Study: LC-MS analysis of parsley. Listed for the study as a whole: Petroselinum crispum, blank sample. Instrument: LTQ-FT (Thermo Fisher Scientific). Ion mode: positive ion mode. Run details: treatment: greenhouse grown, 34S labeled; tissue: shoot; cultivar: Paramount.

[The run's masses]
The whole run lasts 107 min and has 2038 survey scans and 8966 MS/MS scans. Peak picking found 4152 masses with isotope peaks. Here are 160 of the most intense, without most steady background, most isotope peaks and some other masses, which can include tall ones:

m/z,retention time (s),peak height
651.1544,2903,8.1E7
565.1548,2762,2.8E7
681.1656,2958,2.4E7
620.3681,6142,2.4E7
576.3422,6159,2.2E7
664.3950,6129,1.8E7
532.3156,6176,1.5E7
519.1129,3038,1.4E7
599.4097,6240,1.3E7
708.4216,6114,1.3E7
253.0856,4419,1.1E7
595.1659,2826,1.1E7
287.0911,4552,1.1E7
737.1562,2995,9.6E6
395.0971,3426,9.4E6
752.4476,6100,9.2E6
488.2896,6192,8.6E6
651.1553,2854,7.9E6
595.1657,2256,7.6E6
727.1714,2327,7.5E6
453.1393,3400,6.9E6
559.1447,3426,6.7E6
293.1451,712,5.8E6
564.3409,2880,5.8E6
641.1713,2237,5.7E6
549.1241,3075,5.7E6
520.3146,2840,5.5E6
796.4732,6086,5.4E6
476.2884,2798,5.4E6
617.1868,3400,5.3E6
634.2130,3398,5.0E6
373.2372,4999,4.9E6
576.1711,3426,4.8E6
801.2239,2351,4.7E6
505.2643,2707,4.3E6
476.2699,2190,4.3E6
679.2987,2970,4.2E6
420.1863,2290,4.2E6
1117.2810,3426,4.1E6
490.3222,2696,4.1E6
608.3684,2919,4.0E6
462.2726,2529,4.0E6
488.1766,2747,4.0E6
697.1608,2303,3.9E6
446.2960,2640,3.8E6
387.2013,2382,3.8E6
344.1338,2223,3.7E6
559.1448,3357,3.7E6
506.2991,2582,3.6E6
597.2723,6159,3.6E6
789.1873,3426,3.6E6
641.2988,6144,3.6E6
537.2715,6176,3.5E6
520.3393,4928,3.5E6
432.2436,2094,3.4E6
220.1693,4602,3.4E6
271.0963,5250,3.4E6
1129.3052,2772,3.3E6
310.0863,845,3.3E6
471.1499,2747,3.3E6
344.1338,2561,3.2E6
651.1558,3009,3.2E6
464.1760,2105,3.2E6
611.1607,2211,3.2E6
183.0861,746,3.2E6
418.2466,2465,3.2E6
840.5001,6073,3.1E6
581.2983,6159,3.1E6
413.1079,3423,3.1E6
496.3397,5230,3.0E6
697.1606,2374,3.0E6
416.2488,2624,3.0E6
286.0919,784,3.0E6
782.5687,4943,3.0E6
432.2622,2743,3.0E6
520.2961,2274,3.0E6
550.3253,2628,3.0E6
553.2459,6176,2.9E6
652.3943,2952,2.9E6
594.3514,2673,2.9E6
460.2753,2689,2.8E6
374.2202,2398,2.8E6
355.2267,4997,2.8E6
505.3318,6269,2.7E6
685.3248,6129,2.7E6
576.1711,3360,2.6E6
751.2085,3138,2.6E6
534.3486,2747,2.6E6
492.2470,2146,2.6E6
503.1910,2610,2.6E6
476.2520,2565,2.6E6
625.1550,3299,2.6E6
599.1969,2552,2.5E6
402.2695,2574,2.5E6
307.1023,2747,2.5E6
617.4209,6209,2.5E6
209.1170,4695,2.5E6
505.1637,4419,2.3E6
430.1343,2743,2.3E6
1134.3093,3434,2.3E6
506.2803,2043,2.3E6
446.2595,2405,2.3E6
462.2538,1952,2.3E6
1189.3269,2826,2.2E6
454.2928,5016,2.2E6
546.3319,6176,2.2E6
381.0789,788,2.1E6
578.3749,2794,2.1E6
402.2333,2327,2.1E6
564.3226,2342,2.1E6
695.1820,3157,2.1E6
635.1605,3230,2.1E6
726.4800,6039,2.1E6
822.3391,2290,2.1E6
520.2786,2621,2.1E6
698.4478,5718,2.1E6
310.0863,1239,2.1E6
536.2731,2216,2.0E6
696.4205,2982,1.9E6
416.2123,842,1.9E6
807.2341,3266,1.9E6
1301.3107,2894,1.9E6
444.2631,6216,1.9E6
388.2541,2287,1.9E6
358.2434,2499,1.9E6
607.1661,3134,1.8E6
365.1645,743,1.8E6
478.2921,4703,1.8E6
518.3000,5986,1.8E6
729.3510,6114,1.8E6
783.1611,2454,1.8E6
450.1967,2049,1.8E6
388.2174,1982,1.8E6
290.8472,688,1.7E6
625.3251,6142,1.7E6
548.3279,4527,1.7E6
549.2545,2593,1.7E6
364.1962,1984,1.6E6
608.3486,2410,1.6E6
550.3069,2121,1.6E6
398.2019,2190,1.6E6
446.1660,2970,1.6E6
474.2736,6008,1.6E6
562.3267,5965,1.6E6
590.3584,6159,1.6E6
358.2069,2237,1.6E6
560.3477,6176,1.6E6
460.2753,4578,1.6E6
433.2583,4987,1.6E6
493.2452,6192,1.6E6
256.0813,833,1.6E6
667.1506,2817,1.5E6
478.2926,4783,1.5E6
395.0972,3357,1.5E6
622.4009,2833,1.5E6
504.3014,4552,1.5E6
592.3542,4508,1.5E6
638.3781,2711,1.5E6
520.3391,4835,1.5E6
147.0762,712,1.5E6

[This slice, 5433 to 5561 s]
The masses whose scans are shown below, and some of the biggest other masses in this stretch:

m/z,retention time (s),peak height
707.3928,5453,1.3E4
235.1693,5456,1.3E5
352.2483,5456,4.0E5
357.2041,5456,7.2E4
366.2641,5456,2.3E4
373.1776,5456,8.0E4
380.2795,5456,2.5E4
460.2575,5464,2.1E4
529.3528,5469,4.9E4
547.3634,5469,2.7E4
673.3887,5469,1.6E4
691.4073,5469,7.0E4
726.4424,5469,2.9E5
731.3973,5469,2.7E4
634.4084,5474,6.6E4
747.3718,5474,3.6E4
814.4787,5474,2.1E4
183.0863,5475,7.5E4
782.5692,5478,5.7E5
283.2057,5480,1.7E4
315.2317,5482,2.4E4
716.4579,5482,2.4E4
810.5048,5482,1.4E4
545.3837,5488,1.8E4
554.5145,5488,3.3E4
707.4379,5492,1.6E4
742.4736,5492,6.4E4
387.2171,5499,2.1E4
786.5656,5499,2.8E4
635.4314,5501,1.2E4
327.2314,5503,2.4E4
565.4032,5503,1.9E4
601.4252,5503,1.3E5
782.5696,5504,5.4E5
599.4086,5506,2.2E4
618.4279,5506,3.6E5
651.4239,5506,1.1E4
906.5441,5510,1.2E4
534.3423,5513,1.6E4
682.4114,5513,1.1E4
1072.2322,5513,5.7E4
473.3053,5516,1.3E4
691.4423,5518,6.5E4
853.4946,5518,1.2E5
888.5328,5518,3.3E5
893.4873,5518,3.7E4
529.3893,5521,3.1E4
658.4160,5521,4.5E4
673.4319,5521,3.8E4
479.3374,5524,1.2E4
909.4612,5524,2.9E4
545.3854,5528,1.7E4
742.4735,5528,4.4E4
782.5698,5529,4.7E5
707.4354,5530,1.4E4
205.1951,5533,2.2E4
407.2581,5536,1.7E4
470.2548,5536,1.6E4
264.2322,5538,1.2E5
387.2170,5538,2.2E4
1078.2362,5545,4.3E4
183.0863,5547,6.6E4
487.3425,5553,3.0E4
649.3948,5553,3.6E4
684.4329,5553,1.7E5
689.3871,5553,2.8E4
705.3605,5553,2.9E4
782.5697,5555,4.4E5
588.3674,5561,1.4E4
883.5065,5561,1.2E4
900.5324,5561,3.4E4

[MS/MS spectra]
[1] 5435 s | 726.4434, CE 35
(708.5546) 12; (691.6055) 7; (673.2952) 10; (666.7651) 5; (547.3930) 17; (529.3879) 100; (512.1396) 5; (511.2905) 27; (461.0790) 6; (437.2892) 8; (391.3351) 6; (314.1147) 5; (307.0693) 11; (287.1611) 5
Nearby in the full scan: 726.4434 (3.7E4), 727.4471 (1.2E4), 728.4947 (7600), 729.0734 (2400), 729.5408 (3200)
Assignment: Best ion formula, uncertain: C38H64NO12+. Another ion of the same compound would help confirm this. (p = 0.55).
Peaks: 529.3879: C33H53O5+; 511.2905: C27H43O9+; 437.2892: C25H41O6+; 391.3351: C29H43+; 307.0693: C14H13NO7+•

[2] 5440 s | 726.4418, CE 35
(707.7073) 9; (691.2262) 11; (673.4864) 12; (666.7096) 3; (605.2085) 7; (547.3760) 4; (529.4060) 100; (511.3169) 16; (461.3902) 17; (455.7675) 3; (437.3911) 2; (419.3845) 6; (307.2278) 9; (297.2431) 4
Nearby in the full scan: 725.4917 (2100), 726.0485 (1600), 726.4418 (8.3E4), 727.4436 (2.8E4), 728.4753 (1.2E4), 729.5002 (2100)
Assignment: Best ion formula, uncertain: C38H64NO12+. Another ion of the same compound would help confirm this. (p = 0.67).
Peaks: 529.4060: C37H53O2+; 307.2278: C19H31O3+; 297.2431: C18H33O3+

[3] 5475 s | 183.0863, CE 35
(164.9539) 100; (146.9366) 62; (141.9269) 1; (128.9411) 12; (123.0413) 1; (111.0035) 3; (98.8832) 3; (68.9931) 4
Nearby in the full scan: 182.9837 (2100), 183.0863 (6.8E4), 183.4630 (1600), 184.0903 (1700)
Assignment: Best ion formula, uncertain: C6H15O6+. Some main peaks are unassigned, so the spectrum may be mixed.

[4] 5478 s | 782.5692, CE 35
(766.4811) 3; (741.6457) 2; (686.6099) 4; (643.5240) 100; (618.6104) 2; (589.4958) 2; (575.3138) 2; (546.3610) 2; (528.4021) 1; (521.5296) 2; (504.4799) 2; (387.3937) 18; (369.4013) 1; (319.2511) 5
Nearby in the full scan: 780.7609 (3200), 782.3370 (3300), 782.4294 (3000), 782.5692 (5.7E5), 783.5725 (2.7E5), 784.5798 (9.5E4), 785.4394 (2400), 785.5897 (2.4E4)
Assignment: Best ion formula, uncertain: C44H81NO8P+. (p = 0.74).
Peaks: 686.6099: C44H80NO4+ loss of HO4P; 643.5240: C41H72O3P+

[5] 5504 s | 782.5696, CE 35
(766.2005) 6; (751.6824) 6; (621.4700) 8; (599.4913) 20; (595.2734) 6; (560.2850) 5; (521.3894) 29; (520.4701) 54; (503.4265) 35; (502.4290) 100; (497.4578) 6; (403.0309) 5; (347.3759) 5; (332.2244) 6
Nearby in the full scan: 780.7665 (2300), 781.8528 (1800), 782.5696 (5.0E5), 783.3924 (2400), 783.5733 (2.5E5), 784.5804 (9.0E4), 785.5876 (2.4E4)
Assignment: A weak lead: PC 36:4, C44H80NO8P, [M+H]+. This scan alone may not settle the call. (p = 0.69).
Peaks: 599.4913: C38H65NO4+•; 497.4578: C31H61O4+

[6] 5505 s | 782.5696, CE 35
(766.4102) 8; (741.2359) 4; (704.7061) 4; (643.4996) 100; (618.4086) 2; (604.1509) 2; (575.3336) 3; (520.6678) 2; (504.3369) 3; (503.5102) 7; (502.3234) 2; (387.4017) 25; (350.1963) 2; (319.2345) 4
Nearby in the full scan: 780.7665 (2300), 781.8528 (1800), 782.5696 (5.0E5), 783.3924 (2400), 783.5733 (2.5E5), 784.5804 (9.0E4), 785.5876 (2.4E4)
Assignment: Best ion formula, uncertain: C44H81NO8P+. This scan alone may not settle the call.

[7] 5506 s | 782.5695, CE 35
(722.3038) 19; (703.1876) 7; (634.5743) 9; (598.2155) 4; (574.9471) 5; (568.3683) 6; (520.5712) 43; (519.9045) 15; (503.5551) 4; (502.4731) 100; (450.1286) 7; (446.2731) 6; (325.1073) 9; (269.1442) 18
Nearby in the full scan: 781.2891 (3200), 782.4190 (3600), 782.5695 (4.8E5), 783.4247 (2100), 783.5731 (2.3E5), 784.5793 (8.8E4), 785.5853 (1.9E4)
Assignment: A weak lead: PC 36:4, C44H80NO8P, [M+H]+. (p = 0.58).
Peaks: 634.5743: C40H76NO4+; 503.5551: C36H71+; 325.1073: C19H17O5+

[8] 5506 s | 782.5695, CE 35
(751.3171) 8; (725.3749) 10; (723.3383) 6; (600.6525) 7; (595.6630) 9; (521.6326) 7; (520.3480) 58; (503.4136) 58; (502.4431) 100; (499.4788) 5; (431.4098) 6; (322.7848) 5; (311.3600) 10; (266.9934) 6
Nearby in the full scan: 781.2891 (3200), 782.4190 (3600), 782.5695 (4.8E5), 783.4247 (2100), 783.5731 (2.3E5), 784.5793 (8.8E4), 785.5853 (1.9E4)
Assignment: Best ion formula, uncertain: C44H81NO8P+. This scan alone may not settle the call.

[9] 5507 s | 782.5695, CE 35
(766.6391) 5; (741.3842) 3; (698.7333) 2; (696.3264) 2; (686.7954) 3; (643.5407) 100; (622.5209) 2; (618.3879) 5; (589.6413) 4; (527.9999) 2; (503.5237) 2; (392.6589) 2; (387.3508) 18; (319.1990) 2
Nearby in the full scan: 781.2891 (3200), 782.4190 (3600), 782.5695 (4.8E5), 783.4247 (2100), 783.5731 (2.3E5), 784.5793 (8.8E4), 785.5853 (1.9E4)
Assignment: Likely formula C44H80NO8P ([M+H]+, ion C44H81NO8P+). (p = 0.74).
Peaks: 643.5407: C38H76O5P+; 387.3508: C26H45NO+•

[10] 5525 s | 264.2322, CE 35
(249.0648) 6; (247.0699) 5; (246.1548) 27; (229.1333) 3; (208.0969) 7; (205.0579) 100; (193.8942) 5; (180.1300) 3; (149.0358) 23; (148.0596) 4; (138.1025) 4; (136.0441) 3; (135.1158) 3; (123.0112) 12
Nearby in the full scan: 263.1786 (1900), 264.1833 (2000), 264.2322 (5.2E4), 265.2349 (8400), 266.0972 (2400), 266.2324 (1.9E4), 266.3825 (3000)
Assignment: Best ion formula, uncertain: C17H30NO+. This scan alone may not settle the call. Some main peaks are unassigned, so the spectrum may be mixed.

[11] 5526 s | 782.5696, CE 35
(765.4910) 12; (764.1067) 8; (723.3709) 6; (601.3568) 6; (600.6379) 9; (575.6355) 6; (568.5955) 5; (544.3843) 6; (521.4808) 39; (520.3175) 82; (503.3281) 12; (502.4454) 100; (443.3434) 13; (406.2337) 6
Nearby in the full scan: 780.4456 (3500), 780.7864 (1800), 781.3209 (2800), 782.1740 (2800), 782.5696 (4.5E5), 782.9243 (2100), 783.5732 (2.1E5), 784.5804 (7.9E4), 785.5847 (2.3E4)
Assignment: A weak lead: PC 36:4, C44H80NO8P, [M+H]+. (p = 0.57).
Peaks: 502.4454: C29H60NO5+; 406.2337: C19H37NO6P+

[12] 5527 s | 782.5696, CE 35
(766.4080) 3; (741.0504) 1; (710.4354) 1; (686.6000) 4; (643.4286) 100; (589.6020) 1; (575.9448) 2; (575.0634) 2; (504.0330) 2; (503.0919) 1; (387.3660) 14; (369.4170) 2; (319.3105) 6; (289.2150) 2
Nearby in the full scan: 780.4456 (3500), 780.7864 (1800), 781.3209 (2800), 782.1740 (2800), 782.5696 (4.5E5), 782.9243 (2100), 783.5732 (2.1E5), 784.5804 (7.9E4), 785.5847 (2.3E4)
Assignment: Best ion formula, uncertain: C44H81NO8P+.

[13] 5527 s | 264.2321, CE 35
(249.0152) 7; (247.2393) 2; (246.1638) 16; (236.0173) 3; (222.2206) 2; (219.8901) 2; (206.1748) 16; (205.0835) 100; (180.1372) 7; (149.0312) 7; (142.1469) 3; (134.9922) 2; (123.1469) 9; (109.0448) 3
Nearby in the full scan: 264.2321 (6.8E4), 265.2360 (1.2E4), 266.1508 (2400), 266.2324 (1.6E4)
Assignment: Best ion formula, uncertain: C17H30NO+. This scan alone may not settle the call. Some main peaks are unassigned, so the spectrum may be mixed.

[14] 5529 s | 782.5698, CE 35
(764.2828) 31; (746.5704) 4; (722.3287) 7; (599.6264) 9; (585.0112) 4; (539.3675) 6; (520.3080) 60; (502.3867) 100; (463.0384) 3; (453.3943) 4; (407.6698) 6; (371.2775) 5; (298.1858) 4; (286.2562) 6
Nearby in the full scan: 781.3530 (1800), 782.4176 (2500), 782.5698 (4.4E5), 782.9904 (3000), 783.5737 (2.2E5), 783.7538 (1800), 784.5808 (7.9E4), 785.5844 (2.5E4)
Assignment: Best ion formula, uncertain: C44H81NO8P+.

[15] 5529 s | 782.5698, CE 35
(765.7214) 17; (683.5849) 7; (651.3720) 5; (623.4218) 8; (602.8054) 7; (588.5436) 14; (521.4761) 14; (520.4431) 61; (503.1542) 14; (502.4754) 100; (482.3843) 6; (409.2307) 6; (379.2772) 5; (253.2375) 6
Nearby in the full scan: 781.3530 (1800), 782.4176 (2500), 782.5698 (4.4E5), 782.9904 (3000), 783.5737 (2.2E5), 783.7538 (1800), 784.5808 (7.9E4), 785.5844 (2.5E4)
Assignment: A weak lead: PC 36:4, C44H80NO8P, [M+H]+.

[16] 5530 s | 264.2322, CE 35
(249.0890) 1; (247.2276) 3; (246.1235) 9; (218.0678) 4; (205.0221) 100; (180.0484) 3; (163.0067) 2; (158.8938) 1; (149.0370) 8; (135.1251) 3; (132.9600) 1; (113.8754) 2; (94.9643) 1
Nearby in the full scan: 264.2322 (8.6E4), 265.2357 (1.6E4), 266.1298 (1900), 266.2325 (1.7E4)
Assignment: Best ion formula, uncertain: C17H30NO+. This scan alone may not settle the call. Some main peaks are unassigned, so the spectrum may be mixed.

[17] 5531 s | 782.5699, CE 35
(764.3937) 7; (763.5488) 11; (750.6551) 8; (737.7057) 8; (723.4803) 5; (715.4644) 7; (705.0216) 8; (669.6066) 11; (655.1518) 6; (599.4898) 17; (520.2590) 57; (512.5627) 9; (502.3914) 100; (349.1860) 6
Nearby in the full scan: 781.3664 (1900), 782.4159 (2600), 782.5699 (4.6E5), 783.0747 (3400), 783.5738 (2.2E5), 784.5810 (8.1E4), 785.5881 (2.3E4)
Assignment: A weak lead: PC 36:4, C44H80NO8P, [M+H]+. (p = 0.65).
Peaks: 763.5488: C44H78NO7P+•; 502.3914: C31H52NO4+

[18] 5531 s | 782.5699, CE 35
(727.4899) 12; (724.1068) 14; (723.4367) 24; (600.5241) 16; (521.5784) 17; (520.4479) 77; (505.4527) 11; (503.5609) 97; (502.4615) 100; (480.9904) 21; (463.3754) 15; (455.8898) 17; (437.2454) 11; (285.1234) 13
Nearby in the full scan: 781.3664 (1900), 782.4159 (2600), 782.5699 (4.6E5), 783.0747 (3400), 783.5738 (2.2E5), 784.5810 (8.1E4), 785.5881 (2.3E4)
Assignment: A weak lead: PC 36:4, C44H80NO8P, [M+H]+.

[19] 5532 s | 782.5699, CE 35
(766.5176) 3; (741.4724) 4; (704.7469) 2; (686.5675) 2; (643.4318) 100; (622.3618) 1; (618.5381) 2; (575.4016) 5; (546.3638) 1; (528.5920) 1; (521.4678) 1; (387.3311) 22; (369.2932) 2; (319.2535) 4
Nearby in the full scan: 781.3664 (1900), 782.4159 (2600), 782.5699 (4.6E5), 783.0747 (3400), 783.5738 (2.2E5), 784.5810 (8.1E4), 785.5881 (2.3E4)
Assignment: Best ion formula, uncertain: C44H81NO8P+. This scan alone may not settle the call. (p = 0.73).
Peaks: 643.4318: C35H64O8P+

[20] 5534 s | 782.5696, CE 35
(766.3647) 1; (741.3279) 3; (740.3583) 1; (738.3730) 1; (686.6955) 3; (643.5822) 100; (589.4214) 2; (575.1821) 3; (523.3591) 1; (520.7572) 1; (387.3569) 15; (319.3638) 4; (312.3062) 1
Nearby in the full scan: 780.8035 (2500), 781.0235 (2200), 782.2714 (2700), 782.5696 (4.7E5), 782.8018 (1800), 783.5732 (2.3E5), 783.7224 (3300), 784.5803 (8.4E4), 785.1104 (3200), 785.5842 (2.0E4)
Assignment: Likely the lipid PC 36:4 (C44H80NO8P, [M+H]+). (p = 0.74)

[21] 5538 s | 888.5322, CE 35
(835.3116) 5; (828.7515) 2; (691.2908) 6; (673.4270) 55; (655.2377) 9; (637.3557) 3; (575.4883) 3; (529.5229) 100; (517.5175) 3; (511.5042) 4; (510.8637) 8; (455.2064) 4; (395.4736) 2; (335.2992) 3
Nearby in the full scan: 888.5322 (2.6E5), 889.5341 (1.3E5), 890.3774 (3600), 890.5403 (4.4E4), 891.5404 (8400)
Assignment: Best ion formula, uncertain: C45H78NO16+. (p = 0.54).
Peaks: 529.5229: C36H67NO+•

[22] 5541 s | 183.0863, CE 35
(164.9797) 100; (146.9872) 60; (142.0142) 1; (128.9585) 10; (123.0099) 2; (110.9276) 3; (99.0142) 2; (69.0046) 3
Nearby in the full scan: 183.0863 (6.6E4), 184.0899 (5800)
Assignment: Best ion formula, uncertain: C6H15O6+. Some main peaks are unassigned, so the spectrum may be mixed.

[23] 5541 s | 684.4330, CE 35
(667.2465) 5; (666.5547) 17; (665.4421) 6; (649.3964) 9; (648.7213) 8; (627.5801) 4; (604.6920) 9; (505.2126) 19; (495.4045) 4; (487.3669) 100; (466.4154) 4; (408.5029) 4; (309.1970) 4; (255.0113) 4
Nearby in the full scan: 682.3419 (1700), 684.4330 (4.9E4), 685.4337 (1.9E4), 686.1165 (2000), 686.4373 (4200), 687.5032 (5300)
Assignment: Formula candidates: C36H62NO11+, score 0.13.

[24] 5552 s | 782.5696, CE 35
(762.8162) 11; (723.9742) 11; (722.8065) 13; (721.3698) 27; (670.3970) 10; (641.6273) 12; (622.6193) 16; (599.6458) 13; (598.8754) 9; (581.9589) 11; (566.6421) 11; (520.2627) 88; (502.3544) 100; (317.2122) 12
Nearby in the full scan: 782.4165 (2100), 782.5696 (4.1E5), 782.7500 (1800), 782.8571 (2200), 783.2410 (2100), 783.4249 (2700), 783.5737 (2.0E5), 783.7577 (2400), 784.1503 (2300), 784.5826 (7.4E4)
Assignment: A weak lead: PC 36:4, C44H80NO8P, [M+H]+. Some main peaks are unassigned, so the spectrum may be mixed.

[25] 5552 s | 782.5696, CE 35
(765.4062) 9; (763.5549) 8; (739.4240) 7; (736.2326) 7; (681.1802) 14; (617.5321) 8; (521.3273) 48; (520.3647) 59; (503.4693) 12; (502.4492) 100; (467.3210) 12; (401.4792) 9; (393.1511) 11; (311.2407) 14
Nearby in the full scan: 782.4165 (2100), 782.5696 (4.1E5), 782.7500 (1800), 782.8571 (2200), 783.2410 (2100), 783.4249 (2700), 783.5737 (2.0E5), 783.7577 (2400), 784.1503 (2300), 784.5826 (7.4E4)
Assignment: A weak lead: PC 36:4, C44H80NO8P, [M+H]+. This scan alone may not settle the call. (p = 0.66).
Peaks: 617.5321: C43H69O2+; 521.3273: C29H48NO5P+•

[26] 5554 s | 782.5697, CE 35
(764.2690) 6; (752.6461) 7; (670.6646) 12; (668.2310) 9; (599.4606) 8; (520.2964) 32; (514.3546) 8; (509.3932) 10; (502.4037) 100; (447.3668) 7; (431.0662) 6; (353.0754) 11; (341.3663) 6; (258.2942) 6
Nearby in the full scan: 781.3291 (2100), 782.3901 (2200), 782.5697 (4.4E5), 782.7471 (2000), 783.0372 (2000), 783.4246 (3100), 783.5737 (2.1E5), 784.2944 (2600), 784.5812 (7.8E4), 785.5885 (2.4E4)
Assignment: Likely the lipid PC 36:4 (C44H80NO8P, [M+H]+). (p = 0.71).
Peaks: 502.4037: C28H57NO4P+

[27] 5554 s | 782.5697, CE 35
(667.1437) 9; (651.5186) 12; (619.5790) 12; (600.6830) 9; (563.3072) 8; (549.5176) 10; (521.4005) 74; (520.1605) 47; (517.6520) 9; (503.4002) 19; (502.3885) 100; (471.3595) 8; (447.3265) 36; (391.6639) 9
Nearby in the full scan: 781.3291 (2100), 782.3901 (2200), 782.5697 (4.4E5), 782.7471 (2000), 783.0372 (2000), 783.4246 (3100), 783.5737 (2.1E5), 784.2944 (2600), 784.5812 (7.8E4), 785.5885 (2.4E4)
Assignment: Best ion formula, uncertain: C44H81NO8P+. (p = 0.78). Class: Glycerophospholipids.
Peaks: 521.4005: C31H56NO3P+•; 502.3885: C31H52NO4+; 471.3595: C27H52O4P+

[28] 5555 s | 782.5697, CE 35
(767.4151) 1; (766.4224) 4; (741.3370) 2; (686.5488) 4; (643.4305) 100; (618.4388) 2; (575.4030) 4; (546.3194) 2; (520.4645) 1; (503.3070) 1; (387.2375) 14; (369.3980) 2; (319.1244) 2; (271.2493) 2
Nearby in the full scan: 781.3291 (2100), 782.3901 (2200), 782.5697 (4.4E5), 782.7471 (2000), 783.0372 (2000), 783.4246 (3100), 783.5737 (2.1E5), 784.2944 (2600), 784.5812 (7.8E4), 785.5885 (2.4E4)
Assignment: Best ion formula, uncertain: C44H81NO8P+. This scan alone may not settle the call.

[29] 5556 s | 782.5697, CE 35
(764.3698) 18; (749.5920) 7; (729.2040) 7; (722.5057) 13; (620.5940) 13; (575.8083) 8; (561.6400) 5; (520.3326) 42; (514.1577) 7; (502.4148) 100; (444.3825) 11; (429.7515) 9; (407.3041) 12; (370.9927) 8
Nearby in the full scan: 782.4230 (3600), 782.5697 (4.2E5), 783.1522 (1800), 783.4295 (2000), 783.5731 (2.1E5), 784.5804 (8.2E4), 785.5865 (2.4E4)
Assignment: A weak lead: PC 36:4, C44H80NO8P, [M+H]+. This scan alone may not settle the call. (p = 0.66).
Peaks: 520.3326: C30H49O5P+•; 444.3825: C29H50NO2+; 407.3041: C24H41NO4+•

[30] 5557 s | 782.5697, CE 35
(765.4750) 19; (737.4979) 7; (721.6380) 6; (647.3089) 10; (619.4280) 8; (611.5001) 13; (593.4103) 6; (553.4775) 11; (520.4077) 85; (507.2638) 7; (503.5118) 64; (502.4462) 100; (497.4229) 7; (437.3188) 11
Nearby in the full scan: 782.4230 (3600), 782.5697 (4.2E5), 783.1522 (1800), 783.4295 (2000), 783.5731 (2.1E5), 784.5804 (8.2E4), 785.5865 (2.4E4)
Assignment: Best ion formula, uncertain: C44H81NO8P+. This scan alone may not settle the call.

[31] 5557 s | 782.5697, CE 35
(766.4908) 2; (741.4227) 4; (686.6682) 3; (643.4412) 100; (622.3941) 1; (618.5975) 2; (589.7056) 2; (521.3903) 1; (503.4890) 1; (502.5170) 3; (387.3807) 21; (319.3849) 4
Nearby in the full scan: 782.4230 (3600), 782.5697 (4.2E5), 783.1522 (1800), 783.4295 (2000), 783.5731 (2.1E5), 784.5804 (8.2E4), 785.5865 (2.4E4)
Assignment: Best ion formula, uncertain: C44H81NO8P+. This scan alone may not settle the call. Some main peaks are unassigned, so the spectrum may be mixed.

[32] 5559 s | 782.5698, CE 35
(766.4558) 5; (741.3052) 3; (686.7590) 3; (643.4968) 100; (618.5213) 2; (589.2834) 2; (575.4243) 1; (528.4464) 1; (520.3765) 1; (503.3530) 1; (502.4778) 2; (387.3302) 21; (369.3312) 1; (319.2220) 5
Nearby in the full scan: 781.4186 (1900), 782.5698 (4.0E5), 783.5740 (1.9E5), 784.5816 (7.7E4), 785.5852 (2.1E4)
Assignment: Best ion formula, uncertain: C44H81NO8P+. (p = 0.66).
Peaks: 643.4968: C43H65NO3+•

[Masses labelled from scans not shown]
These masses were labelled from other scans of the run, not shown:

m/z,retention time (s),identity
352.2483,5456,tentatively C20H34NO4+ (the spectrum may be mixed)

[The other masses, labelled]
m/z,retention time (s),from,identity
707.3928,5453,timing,probably [2M+K]+ of the molecule that gives 352.2483 (tentatively C20H30O4)
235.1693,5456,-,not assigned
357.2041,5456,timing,probably [M+Na]+ of the molecule that gives 352.2483 (tentatively C20H30O4)
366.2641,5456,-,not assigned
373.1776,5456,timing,probably [M+K]+ of the molecule that gives 352.2483 (tentatively C20H30O4)
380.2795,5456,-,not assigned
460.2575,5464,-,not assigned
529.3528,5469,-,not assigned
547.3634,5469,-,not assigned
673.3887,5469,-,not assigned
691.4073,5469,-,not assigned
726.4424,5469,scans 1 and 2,"tentatively C38H64NO12+, which with 731.3973 and 747.3718 fits [M+NH4]+ of C38H60O12"
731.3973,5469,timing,probably [M+Na]+ of the molecule that gives 726.4424 (tentatively C38H60O12)
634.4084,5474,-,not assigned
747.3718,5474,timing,probably [M+K]+ of the molecule that gives 726.4424 (tentatively C38H60O12)
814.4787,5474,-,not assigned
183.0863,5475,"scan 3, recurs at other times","tentatively C6H15O6+ (the spectrum may be mixed) (perhaps background, or a peak's tail)"
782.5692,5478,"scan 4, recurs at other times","tentatively C44H81NO8P+ (perhaps background, or a peak's tail)"
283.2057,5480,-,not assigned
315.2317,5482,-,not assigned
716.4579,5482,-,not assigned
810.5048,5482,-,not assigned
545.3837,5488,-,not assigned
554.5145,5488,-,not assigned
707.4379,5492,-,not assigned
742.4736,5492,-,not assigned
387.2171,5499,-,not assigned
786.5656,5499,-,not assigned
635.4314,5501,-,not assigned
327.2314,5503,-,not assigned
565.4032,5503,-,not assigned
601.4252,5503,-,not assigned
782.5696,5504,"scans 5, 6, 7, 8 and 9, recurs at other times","tentatively PC 36:4, C44H80NO8P [M+H]+ (perhaps background, or a peak's tail)"
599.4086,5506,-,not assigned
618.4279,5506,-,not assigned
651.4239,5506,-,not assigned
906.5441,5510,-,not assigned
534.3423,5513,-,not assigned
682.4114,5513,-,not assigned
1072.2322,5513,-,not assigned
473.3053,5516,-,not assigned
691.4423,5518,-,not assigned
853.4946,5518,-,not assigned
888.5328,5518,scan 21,"tentatively C45H78NO16+, which with 893.4873 and 909.4612 fits [M+NH4]+ of C45H74O16"
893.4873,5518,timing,probably [M+Na]+ of the molecule that gives 888.5328 (tentatively C45H74O16)
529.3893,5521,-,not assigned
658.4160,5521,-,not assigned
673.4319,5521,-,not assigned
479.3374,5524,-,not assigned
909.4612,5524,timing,probably [M+K]+ of the molecule that gives 888.5328 (tentatively C45H74O16)
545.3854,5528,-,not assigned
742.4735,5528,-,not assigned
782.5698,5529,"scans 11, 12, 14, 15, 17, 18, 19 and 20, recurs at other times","likely PC 36:4, C44H80NO8P [M+H]+ (perhaps background, or a peak's tail)"
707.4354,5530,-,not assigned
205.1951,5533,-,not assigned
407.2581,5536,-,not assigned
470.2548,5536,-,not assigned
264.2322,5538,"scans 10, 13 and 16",tentatively C17H30NO+ (the spectrum may be mixed)
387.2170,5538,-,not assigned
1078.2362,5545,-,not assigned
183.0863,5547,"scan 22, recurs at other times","tentatively C6H15O6+ (the spectrum may be mixed) (perhaps background, or a peak's tail)"
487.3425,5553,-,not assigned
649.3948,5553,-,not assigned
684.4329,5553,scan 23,not assigned
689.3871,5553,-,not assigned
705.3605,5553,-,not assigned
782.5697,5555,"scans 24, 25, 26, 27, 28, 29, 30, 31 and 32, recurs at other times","likely PC 36:4, C44H80NO8P [M+H]+ (perhaps background, or a peak's tail)"
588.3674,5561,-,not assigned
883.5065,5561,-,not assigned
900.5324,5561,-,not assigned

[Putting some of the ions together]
- At 5456 s, 4 masses probably come from one molecule, C20H30O4: 352.2483 [M+NH4]+, 357.2041 [M+Na]+, 373.1776 [M+K]+ and 707.3928 [2M+K]+.
- At 5469 s, 3 masses probably come from one molecule, C38H60O12: 726.4424 [M+NH4]+, 731.3973 [M+Na]+ and 747.3718 [M+K]+.
- At 5518 s, 3 masses probably come from one molecule, C45H74O16: 888.5328 [M+NH4]+, 893.4873 [M+Na]+ and 909.4612 [M+K]+.